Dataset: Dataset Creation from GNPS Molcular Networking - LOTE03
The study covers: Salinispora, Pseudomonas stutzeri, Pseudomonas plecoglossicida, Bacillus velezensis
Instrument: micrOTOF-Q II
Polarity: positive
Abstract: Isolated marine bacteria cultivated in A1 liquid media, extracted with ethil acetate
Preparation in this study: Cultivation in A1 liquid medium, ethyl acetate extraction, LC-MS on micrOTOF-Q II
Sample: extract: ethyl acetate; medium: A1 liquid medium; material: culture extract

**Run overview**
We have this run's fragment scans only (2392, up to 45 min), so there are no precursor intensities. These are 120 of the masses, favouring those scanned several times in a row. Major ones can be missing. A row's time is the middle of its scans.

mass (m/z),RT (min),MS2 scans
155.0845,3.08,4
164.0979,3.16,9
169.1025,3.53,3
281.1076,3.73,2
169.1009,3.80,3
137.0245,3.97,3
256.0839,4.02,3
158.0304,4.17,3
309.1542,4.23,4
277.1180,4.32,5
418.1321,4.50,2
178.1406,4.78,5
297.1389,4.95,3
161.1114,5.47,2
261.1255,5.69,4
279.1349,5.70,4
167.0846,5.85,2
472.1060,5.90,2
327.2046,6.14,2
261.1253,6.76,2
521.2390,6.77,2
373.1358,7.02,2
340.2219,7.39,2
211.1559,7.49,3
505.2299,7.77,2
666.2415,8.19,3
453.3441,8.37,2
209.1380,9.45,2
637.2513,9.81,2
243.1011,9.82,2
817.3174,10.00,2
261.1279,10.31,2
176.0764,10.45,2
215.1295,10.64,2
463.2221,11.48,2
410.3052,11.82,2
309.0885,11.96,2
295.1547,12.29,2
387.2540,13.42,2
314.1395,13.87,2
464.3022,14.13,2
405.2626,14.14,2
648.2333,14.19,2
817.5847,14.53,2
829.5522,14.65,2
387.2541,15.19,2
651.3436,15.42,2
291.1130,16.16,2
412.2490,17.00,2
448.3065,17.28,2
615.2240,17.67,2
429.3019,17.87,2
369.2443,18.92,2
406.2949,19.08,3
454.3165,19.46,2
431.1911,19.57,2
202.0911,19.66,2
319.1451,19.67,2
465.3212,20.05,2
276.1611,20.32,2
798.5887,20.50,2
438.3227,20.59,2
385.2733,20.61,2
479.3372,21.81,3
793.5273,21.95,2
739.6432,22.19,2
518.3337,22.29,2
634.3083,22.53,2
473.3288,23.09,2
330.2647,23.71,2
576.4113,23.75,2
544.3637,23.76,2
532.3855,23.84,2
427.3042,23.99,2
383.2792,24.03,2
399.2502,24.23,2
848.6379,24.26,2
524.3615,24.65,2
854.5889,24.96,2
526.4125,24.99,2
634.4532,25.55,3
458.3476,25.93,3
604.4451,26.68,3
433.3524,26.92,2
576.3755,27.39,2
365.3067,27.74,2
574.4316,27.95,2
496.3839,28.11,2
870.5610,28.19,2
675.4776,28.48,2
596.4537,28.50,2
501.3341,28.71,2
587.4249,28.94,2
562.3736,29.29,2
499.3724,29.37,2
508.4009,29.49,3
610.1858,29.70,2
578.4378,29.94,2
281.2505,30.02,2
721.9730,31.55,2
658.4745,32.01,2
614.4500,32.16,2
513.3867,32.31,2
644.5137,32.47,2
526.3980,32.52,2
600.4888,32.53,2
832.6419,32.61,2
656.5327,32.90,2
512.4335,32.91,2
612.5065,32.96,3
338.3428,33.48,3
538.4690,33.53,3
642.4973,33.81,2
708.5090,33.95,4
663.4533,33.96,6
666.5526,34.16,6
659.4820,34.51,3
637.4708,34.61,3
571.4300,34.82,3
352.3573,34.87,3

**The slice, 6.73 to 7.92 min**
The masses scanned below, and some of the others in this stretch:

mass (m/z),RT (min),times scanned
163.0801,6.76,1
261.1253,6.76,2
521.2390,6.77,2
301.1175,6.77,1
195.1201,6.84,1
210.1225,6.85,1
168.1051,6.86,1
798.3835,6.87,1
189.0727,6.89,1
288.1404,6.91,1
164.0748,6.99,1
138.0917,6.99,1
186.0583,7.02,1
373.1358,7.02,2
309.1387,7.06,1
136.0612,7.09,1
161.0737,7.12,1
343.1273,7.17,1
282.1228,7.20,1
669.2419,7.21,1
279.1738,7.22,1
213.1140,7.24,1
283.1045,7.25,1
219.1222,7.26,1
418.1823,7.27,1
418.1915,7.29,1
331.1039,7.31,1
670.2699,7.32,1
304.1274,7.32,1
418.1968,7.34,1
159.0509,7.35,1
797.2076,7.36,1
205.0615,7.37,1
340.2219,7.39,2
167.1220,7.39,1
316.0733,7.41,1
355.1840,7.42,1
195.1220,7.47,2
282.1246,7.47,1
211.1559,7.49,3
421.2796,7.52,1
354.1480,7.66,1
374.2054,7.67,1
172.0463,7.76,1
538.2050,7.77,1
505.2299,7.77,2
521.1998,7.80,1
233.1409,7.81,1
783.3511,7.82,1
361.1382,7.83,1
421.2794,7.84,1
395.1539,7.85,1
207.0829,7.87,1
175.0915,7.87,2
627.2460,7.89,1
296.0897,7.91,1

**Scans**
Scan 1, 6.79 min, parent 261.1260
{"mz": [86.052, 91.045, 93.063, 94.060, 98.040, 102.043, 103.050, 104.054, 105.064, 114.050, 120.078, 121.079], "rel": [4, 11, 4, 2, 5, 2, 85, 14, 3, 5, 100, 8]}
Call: Best ion formula, uncertain: C14H17N2O3+.

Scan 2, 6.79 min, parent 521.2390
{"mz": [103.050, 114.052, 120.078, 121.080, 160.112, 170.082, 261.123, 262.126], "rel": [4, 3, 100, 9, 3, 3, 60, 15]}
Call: Assigned product ions: 261.123 C14H17N2O3+, 120.078 C3H10N3O2+, 103.050 C3H7N2O2+. The ion is C28H33N4O6+.

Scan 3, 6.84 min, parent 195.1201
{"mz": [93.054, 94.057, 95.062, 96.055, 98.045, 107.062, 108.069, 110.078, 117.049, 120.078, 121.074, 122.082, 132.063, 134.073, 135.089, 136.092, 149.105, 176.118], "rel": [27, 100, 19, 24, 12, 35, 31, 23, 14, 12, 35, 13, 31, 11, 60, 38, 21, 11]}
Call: Small ions: 122.082 C4H12NO3+.

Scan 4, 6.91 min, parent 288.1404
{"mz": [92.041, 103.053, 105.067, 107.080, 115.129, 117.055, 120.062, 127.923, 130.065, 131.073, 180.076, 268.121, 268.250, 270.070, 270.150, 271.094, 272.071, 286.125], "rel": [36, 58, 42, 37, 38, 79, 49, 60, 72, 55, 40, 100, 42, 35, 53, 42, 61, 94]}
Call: Small ions: 130.065 C9H8N+, 117.055 C5H9O3+.

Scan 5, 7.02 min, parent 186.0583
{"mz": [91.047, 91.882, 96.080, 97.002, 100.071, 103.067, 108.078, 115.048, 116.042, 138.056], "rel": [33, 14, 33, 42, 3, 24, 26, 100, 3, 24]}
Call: Losses from the precursor: CH4S to 138.056. Small ions: 138.056 C7H8NO2+.

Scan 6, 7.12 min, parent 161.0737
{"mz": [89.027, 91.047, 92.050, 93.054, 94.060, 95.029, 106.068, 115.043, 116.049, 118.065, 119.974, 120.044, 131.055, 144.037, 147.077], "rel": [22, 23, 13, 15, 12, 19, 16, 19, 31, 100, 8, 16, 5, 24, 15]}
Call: Unknown.

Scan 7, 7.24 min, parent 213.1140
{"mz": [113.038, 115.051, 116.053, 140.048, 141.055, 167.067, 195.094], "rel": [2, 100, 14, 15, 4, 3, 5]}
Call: Best ion formula, uncertain: C12H13N4+. The call may need more than this one scan. Some main peaks are unassigned, so the spectrum may be mixed.

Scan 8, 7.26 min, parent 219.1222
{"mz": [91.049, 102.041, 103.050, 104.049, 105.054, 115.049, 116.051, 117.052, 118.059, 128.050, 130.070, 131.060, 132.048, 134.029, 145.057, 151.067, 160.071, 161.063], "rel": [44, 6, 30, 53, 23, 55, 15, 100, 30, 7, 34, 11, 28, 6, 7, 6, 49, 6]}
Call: Small ions: 131.060 C8H7N2+.

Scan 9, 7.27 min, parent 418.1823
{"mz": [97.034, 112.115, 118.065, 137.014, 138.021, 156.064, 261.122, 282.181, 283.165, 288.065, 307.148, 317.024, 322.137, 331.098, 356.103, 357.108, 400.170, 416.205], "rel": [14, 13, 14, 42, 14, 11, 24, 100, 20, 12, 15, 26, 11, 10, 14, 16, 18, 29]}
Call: Losses from the precursor: H2O to 400.170. Small ions: 118.065 C8H8N+.

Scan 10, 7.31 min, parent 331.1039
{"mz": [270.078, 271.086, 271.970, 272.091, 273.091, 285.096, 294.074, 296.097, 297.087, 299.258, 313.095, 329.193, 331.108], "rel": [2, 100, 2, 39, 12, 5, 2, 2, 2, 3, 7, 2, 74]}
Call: Formula candidates: C15H15N4O5+, score 0.38.

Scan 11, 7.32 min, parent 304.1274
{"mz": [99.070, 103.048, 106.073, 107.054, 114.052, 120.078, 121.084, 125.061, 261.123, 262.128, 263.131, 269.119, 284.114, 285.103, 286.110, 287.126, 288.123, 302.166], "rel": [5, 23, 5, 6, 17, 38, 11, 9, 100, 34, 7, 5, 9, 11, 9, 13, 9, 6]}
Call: Losses from the precursor: HNCO to 261.123. Assigned product ions: 261.123 C12H18N2NaO3+, 120.078 C6H11NNa+, 114.052 C3H9NNaO2+. Best ion formula, uncertain: C13H19N3NaO4+. Class: Carboxylic acids and derivatives.

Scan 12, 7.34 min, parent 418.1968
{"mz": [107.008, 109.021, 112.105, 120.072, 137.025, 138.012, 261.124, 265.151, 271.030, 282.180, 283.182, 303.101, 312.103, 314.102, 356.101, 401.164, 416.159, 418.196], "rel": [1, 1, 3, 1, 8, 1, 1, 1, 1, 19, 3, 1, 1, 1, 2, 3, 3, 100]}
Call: Fragment formulas: 282.180 C14H24N3O3+, 261.124 C14H17N2O3+. Best ion formula, uncertain: C21H28N3O6+.
Chance of each structure for C21H27N3O6 [M+H]+:
O=C(NCCCCNCCCNC(=O)c1cccc(O)c1O)c1cccc(O)c1O: 20%
CNCC(CCCCNC(=O)c1cccc(O)c1O)NC(=O)c1cccc(O)c1O (in silico): 4%
none of these: 76%

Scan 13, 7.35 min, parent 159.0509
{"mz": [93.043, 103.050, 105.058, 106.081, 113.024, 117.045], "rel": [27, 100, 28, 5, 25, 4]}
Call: Formula candidates: C4H7N4O3+, score 0.22.

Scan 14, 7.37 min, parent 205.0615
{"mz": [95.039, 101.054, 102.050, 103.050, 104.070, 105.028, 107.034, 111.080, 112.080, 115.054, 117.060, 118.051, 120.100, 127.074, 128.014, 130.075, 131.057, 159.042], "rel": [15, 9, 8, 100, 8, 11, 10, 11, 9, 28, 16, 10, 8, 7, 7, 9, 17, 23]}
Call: Small ions: 115.054 C9H7+, 104.070 C4H10NO2+, 103.050 C3H7N2O2+. Formula candidates: C10H9N2O3+, score 0.31.

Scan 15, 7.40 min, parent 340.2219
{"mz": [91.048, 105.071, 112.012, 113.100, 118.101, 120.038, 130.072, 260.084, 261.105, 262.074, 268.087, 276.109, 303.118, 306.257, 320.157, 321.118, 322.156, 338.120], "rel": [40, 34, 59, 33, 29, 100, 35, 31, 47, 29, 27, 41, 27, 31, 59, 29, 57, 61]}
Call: Small ions: 105.071 C8H9+.

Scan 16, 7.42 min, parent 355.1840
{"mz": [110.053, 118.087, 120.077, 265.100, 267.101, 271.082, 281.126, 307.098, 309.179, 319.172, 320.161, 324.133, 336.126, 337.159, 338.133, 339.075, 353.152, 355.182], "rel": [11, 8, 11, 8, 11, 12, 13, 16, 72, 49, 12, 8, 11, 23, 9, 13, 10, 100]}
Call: Losses from the precursor: CH2O2 to 309.179. Small ions: 118.087 C5H12NO2+.

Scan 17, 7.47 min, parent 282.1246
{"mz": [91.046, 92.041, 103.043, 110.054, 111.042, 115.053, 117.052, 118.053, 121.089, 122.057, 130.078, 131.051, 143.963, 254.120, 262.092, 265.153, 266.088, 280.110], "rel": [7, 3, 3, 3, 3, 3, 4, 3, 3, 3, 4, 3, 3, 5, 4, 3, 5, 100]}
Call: C16H16N3O2+; most likely C16H15N3O2 as [M+H]+. No structure assigned.

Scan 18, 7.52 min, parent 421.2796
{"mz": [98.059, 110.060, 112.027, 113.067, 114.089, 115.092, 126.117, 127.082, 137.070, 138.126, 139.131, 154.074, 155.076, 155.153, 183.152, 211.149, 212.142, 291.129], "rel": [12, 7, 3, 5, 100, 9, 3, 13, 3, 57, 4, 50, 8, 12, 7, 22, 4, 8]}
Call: Peaks explained: 211.149 C16H19+, 110.060 C6H8NO+. Best ion formula, uncertain: C22H37N4O4+.

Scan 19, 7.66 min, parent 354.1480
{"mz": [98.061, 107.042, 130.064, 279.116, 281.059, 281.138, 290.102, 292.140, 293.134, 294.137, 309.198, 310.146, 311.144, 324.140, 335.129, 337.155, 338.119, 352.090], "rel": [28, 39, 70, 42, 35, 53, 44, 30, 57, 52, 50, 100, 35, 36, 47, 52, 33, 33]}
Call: Losses from the precursor: C2H5NO2 to 279.116. Small ions: 98.061 C5H8NO+.

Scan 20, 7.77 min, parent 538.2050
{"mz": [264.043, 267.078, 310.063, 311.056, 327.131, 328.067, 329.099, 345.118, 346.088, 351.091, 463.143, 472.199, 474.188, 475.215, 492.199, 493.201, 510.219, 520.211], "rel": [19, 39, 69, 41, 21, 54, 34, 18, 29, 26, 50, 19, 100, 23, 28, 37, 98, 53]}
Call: Losses from the precursor: CH2O2 to 492.199, CH2O2 + H2O to 474.188.

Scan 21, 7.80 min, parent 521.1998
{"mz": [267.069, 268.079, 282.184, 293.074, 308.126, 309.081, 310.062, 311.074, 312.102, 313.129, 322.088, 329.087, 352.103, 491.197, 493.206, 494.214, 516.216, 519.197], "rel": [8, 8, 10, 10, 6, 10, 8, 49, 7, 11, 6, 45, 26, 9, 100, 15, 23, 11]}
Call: Losses from the precursor: CO to 493.206.

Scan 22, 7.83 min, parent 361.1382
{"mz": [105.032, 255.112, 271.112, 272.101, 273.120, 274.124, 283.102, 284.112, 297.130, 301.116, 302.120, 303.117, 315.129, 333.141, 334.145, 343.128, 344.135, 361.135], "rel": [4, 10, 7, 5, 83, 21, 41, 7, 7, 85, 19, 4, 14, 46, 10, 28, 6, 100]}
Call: Losses from the precursor: H2O to 343.128, C2H4O2 to 301.116. Formula candidates: C19H19F2N2O3+, score 0.73. The first would be C19H18F2N2O3 as [M+H]+. If C19H19F2N2O3+: assigned product ions: 343.128 C19H17F2N2O2+, 333.141 C18H19F2N2O2+, 301.116 C17H15F2N2O+, 273.120 C16H15F2N2+.

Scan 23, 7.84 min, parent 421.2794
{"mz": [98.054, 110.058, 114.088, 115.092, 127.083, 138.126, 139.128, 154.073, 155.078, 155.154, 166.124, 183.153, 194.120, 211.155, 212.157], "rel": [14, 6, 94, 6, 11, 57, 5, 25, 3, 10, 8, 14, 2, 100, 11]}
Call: Fragments: 211.155 C10H19N4O+, 155.154 C9H19N2+. Best ion formula, uncertain: C22H37N4O4+.

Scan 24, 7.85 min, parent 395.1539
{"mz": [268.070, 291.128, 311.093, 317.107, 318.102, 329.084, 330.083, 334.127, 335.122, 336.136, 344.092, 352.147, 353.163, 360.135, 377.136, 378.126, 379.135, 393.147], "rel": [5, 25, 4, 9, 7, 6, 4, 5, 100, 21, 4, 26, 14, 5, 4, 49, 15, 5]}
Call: Losses from the precursor: NH3 to 378.126, HNCO to 352.147.

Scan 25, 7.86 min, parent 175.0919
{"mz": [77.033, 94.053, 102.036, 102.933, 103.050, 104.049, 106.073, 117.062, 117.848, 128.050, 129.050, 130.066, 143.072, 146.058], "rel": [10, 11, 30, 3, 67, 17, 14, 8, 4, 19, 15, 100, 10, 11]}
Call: Losses from the precursor: C2H6O to 129.050.

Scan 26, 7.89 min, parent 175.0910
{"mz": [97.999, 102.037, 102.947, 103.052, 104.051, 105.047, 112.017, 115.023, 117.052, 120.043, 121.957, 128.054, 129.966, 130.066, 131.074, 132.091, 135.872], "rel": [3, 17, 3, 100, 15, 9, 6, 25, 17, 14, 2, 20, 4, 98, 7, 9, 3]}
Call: Unknown.

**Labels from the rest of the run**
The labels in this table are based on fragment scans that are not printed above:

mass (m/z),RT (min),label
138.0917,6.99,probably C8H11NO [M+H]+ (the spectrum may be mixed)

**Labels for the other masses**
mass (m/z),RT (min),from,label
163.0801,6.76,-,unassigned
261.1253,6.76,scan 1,tentatively C14H17N2O3+
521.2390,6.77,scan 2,C28H33N4O6+
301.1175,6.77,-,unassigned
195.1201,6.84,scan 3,unassigned
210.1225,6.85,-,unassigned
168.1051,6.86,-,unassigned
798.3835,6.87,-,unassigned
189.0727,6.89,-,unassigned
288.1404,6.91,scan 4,unassigned
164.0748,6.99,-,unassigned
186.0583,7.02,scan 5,unassigned
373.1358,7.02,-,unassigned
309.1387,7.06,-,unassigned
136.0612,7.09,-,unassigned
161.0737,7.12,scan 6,unassigned
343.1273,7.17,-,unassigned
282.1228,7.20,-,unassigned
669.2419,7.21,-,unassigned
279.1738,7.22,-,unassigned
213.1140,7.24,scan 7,tentatively C12H13N4+ (the spectrum may be mixed)
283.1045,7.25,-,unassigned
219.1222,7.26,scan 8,unassigned
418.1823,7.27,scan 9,unassigned
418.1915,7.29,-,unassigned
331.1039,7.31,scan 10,unassigned
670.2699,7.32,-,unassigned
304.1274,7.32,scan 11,tentatively C13H19N3NaO4+
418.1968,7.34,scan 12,tentatively C21H28N3O6+
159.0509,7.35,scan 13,unassigned
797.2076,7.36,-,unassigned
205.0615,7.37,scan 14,unassigned
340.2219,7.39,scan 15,unassigned
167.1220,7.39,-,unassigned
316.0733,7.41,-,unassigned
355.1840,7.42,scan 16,unassigned
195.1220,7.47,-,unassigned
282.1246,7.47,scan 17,probably C16H15N3O2 [M+H]+
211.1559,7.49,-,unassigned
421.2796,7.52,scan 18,tentatively C22H37N4O4+
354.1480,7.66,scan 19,unassigned
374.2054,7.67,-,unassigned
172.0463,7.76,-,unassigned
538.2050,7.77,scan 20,unassigned
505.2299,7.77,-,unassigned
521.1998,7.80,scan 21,unassigned
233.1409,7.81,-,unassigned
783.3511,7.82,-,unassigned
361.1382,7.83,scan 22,unassigned
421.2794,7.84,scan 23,tentatively C22H37N4O4+
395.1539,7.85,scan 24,unassigned
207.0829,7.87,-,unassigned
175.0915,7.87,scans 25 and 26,unassigned
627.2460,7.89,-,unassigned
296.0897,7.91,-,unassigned